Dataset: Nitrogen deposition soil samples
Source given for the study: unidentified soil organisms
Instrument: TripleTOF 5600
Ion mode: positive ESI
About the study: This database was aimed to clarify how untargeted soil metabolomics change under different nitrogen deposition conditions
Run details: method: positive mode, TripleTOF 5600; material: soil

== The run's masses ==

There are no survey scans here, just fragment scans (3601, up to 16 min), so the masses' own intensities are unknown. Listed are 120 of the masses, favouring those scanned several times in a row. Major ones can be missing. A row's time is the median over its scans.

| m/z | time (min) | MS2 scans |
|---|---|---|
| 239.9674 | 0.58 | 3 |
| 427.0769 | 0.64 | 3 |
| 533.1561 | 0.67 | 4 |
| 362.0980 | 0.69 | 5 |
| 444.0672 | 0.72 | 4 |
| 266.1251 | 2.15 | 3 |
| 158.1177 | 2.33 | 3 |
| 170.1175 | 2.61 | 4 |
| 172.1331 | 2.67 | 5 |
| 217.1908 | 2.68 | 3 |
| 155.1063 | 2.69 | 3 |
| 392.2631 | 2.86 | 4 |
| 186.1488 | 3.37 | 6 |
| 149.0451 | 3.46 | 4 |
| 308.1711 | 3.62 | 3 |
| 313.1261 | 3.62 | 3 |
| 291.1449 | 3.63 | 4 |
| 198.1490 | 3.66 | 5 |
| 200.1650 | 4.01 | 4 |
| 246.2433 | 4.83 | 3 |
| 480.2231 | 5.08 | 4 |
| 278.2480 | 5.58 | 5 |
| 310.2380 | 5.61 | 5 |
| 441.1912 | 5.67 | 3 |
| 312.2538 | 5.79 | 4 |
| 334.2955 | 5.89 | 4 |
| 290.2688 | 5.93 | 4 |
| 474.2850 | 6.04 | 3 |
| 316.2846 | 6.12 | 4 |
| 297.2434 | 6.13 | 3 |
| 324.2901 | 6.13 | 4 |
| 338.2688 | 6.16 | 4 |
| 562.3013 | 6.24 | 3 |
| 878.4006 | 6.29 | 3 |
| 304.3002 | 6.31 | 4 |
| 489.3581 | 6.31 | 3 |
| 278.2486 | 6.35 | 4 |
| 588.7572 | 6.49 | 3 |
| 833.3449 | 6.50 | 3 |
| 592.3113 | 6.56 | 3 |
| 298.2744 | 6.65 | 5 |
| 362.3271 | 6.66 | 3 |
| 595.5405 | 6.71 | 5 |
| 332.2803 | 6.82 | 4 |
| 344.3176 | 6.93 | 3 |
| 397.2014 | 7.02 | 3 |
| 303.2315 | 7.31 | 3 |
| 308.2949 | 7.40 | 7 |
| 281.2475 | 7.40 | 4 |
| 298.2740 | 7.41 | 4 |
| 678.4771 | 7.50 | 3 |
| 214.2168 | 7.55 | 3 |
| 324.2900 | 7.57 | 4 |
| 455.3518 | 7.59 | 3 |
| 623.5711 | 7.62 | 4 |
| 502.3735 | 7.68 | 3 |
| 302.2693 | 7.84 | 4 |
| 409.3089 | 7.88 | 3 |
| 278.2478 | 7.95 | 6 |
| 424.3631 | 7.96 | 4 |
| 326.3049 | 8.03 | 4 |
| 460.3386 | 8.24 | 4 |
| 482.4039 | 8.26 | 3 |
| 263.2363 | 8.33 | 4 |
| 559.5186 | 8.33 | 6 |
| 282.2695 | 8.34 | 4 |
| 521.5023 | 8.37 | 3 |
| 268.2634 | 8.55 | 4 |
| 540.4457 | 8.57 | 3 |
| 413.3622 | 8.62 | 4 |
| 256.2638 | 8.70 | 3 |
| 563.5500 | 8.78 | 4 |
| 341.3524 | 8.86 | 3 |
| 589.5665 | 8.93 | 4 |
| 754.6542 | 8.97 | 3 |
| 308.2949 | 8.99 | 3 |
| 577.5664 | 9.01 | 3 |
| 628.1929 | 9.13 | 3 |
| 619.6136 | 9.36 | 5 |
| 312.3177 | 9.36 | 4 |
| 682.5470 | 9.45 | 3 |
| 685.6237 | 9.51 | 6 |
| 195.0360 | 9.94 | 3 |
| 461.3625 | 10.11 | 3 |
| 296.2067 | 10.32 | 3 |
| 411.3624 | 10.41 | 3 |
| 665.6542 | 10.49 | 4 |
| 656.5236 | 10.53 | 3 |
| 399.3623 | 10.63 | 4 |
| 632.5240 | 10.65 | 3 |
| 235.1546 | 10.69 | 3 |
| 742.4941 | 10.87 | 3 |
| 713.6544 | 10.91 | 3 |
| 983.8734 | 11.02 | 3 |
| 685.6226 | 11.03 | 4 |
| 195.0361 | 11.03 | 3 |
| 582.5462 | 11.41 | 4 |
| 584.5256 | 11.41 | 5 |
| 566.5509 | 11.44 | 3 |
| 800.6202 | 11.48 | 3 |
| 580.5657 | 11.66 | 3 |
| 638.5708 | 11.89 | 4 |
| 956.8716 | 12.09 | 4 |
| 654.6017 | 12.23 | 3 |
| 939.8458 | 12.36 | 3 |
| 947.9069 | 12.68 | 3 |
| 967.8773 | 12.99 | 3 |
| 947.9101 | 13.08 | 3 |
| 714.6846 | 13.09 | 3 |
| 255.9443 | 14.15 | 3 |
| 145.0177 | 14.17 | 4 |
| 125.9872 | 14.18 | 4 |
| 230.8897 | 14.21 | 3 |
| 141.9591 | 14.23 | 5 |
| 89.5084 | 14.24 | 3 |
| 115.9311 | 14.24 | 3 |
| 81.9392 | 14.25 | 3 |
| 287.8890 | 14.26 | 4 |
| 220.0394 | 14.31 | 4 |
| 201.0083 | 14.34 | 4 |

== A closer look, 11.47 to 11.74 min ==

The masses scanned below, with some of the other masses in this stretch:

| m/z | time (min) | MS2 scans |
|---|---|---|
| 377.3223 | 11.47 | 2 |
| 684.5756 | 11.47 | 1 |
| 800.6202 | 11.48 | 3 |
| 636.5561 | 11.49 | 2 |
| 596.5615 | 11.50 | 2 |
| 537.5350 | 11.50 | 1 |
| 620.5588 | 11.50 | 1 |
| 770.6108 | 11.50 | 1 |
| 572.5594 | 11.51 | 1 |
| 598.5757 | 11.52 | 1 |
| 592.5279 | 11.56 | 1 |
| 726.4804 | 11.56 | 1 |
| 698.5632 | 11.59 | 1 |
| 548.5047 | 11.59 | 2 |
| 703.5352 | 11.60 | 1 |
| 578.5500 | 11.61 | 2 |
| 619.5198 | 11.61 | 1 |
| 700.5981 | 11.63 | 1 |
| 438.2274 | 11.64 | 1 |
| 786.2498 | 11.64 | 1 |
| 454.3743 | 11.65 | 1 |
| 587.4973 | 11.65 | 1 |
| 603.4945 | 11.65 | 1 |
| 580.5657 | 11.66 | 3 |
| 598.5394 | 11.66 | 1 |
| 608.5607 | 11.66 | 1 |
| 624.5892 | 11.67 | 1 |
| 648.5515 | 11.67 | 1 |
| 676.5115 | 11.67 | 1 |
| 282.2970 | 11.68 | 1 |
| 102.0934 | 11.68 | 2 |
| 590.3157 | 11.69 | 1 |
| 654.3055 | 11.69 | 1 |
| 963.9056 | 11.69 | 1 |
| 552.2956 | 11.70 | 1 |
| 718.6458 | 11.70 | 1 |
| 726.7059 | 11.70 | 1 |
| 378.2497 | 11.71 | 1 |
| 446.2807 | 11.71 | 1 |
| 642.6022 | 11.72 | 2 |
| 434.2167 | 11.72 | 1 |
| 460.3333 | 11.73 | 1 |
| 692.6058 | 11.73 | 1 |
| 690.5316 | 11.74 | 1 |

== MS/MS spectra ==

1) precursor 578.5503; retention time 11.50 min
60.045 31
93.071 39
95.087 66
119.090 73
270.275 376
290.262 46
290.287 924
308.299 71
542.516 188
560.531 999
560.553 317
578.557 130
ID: Ion formula probably C37H72NO3+. This scan alone may not settle the call.

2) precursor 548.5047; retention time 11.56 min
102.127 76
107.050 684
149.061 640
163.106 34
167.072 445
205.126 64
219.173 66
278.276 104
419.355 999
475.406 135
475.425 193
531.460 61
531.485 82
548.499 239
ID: [M+NH4]+ of C35H62O3; a weak lead is Irganox 1076, CCCCCCCCCCCCCCCCCCOC(=O)CCc1cc(C(C)(C)C)c(O)c(C(C)(C)C)c1 or something close to it. Estimated probability 0.60.
Peak formulas, by exact mass:
m/z 107.050 C7H7O+
m/z 149.061 C9H9O2+
m/z 167.072 C9H11O3+
m/z 219.173 C15H23O+
m/z 419.355 C27H47O3+

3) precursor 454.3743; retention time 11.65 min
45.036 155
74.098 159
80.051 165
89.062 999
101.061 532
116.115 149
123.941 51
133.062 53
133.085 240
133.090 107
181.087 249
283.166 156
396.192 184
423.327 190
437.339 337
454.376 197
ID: Ion C23H52NO7+, likely [M+NH4]+ of C23H48O7; structure open. Estimated probability 0.92. Likely class: Organooxygen compounds. This scan alone may not settle the call.
Peak formulas, by exact mass:
m/z 89.062 C4H9O2+
m/z 101.061 C5H9O2+
m/z 133.085 C6H13O3+
m/z 181.087 C10H13O3+
m/z 454.376 precursor
Possible structures for C23H48O7 [M+NH4]+ (probability):
0.35 CCCCCCCCCCCOCCOCCOCCOCCOCCOCCO
0.03 CCCCCCCCCC(C)OCCOCCOCCOCCOCCOCCO (in silico)
0.62 something else

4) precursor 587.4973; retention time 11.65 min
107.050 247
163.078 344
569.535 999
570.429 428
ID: Ion formula probably C36H68NaO4+. Another ion of the same compound would help confirm this.

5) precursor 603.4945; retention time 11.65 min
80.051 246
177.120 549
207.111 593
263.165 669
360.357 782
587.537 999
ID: Composition C36H68NaO5+; not identified further. Another ion of the same compound would help confirm this.

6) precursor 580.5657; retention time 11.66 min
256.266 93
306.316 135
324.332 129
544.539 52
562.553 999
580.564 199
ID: Tentatively the lipid Cer 37:1;O2 (C37H73NO3, [M+H]+). Estimated probability 0.54.
Peak formulas, by exact mass:
m/z 256.266 C16H34NO+
m/z 306.316 C21H40N+
m/z 562.553 C37H72NO2+ loss of H2O
m/z 580.564 precursor

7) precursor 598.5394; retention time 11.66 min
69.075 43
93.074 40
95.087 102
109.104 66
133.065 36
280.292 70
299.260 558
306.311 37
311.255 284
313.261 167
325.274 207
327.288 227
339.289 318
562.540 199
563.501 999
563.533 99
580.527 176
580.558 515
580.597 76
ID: Level 3: DG 33:1 | C36H68O5 | [M+NH4]+. Only the total of carbons and double bonds is known.
Peak formulas, by exact mass:
m/z 95.087 C7H11+
m/z 299.260 C18H35O3+
m/z 325.274 C20H37O3+
m/z 327.288 C20H39O3+
m/z 339.289 C21H39O3+
m/z 563.501 C36H67O4+ loss of H2O + NH3
m/z 580.527 C36H70NO4+ loss of H2O

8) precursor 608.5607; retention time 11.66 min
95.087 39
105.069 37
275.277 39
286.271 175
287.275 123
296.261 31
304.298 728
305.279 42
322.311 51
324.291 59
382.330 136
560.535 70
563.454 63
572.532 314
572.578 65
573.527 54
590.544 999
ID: Ion formula probably C38H74NO4+. Another ion of the same compound would help confirm this.

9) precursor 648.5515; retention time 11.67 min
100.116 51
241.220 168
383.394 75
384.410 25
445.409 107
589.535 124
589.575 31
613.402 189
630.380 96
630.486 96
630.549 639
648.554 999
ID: Composition C38H75NNaO5+; not identified further. Another ion of the same compound would help confirm this.

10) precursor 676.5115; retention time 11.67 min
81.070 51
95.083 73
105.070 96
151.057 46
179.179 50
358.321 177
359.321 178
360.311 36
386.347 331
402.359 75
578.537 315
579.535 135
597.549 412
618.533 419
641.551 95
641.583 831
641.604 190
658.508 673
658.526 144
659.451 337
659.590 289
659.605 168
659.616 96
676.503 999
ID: Neutral losses: H3PO4 to 578.537. Fragments with one fitting formula: 81.070 C6H9+.

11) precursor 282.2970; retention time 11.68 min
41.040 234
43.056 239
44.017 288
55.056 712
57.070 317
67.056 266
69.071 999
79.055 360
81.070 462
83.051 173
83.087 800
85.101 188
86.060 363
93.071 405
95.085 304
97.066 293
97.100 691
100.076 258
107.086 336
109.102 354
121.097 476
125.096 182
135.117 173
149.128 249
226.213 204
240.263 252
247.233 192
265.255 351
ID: Fragments with one fitting formula: 81.070 C6H9+, 79.055 C6H7+, 69.071 C5H9+, 57.070 C4H9+, 55.056 C4H7+.

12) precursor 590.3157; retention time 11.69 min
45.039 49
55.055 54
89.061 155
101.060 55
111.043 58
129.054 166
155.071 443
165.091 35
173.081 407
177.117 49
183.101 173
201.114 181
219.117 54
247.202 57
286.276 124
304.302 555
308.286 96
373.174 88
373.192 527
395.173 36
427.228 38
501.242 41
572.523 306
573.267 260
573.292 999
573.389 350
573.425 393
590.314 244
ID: Neutral losses: NH3 to 573.292. Tentative formulas, best first: C28H48NO12+, score 0.53. Top candidate: [M+NH4]+ of C28H44O12. Under C28H48NO12+: assigned ions: 573.292 C28H45O12+, 373.174 C14H29O11+, 304.302 C21H38N+, 286.276 C17H36NO2+, 219.117 C17H15+, 201.114 C10H17O4+, 183.101 C10H15O3+, 173.081 C8H13O4+, 155.071 C8H11O3+, 129.054 C6H9O3+, 111.043 C6H7O2+, 101.060 C5H9O2+, 89.061 C4H9O2+, 55.055 C4H7+.

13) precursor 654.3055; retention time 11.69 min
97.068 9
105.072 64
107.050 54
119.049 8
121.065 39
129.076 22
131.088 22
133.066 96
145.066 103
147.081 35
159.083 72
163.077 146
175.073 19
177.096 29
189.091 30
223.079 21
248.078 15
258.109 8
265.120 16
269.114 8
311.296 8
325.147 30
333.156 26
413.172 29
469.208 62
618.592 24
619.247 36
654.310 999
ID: Ion formula probably C39H44NO8+. Estimated probability 0.58.
Peak formulas, by exact mass:
m/z 107.050 C7H7O+
m/z 119.049 C8H7O+
m/z 121.065 C8H9O+
m/z 133.066 C9H9O+
m/z 145.066 C10H9O+
m/z 147.081 C10H11O+
m/z 163.077 C10H11O2+
m/z 189.091 C12H13O2+
m/z 248.078 C9H14NO7+
m/z 333.156 C15H25O8+
m/z 413.172 C27H25O4+
m/z 654.310 precursor

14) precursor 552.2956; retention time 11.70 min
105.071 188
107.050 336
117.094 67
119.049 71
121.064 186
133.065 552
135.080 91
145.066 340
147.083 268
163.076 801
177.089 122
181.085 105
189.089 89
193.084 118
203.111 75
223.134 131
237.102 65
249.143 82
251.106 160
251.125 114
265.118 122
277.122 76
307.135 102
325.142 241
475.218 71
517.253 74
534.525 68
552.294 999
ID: Ion formula probably C32H42NO7+. This scan alone may not settle the call. Estimated probability 0.79.
Peak formulas, by exact mass:
m/z 105.071 C8H9+
m/z 107.050 C7H7O+
m/z 119.049 C8H7O+
m/z 121.064 C8H9O+
m/z 133.065 C9H9O+
m/z 135.080 C9H11O+
m/z 145.066 C10H9O+
m/z 163.076 C10H11O2+
m/z 181.085 C10H13O3+
m/z 223.134 C13H19O3+
m/z 251.106 C17H15O2+
m/z 277.122 C19H17O2+
m/z 307.135 C20H19O3+
m/z 325.142 C20H21O4+
m/z 552.294 precursor

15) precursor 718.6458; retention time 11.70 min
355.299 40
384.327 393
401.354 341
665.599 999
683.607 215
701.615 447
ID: Ion C44H84N3O4+, likely [M+NH4]+ of C44H80N2O4; structure open. Estimated probability 0.72.
Peak formulas, by exact mass:
m/z 401.354 C26H45N2O+
m/z 665.599 C44H77N2O2+ loss of 2 H2O + NH3
m/z 683.607 C44H79N2O3+ loss of H2O + NH3
m/z 701.615 C44H81N2O4+ loss of NH3

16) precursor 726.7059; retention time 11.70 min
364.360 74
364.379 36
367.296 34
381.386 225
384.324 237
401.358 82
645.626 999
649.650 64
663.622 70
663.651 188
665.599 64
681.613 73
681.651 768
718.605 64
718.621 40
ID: Neutral losses: C2H7N to 681.651. Tentative formulas, best first: C49H92NO2+, score 0.22.

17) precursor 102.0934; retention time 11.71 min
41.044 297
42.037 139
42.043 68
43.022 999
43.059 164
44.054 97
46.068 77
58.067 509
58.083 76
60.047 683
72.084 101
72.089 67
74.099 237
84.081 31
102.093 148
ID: Neutral losses: CO to 74.099, CH2O to 72.084, C3H6 to 60.047.

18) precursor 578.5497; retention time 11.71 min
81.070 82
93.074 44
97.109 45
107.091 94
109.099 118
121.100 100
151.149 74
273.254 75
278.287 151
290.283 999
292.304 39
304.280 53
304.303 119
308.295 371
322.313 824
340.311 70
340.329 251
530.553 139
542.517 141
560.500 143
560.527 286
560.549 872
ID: Ion C37H72NO3+, likely [M+H]+ of C37H71NO3; structure open. Estimated probability 0.79.
Peak formulas, by exact mass:
m/z 81.070 C6H9+
m/z 121.100 C9H13+
m/z 151.149 C11H19+
m/z 278.287 C19H36N+
m/z 290.283 C20H36N+
m/z 304.303 C21H38N+
m/z 308.295 C20H38NO+
m/z 322.313 C21H40NO+

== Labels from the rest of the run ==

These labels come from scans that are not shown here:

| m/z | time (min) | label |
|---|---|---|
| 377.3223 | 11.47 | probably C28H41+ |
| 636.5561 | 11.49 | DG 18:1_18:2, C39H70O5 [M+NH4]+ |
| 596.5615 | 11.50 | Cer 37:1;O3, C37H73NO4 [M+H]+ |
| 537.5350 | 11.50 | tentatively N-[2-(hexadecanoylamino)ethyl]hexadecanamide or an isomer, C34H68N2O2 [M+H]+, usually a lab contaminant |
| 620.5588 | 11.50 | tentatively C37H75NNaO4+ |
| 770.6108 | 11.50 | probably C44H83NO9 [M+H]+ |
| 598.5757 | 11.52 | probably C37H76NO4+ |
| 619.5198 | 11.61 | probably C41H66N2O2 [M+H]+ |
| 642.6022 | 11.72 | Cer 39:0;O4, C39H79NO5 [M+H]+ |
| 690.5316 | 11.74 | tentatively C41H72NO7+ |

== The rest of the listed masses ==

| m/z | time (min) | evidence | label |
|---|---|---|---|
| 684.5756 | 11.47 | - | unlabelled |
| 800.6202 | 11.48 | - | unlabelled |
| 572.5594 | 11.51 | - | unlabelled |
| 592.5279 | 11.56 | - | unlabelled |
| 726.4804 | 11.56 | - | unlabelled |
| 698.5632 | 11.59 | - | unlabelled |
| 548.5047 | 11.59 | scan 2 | tentatively Irganox 1076 or an isomer, C35H62O3 [M+NH4]+, usually a lab contaminant |
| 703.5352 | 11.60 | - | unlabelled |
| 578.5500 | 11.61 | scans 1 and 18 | probably C37H71NO3 [M+H]+ |
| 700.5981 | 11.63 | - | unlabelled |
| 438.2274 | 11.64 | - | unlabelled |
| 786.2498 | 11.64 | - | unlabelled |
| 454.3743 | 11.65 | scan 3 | probably C23H48O7 [M+NH4]+ |
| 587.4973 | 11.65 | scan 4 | tentatively C36H68NaO4+ |
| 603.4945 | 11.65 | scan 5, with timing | probably [M+Na]+ of the molecule that gives 598.5394 (DG 33:1) |
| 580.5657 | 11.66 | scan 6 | tentatively Cer 37:1;O2, C37H73NO3 [M+H]+ |
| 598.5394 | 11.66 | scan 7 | DG 33:1, C36H68O5 [M+NH4]+ |
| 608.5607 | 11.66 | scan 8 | tentatively C38H74NO4+ |
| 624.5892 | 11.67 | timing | probably [M+H-H2O]+ of the molecule that gives 642.6022 (Cer 39:0;O4) |
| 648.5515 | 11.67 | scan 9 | probably C38H75NNaO5+ |
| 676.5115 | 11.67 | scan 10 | unlabelled |
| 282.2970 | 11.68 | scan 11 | unlabelled |
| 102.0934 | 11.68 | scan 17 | unlabelled |
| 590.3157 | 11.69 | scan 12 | unlabelled |
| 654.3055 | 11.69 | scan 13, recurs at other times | tentatively C39H44NO8+ (perhaps background, or a peak's tail) |
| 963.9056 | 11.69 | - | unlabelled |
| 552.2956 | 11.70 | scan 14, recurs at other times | tentatively C32H42NO7+ (perhaps background, or a peak's tail) |
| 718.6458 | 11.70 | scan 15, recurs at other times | probably C44H80N2O4 [M+NH4]+ (perhaps background, or a peak's tail) |
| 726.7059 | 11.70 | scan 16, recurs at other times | unlabelled (perhaps background, or a peak's tail) |
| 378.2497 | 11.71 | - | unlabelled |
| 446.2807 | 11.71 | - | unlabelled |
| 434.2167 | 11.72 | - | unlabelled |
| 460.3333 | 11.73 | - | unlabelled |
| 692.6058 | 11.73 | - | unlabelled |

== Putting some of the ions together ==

- At 11.66 min, 2 masses probably come from one molecule, DG 33:1 (C36H68O5): 598.5394 [M+NH4]+ and 603.4945 [M+Na]+.
- At 11.72 min, 2 masses probably come from one molecule, Cer 39:0;O4 (C39H79NO5): 642.6022 [M+H]+ and 624.5892 [M+H-H2O]+.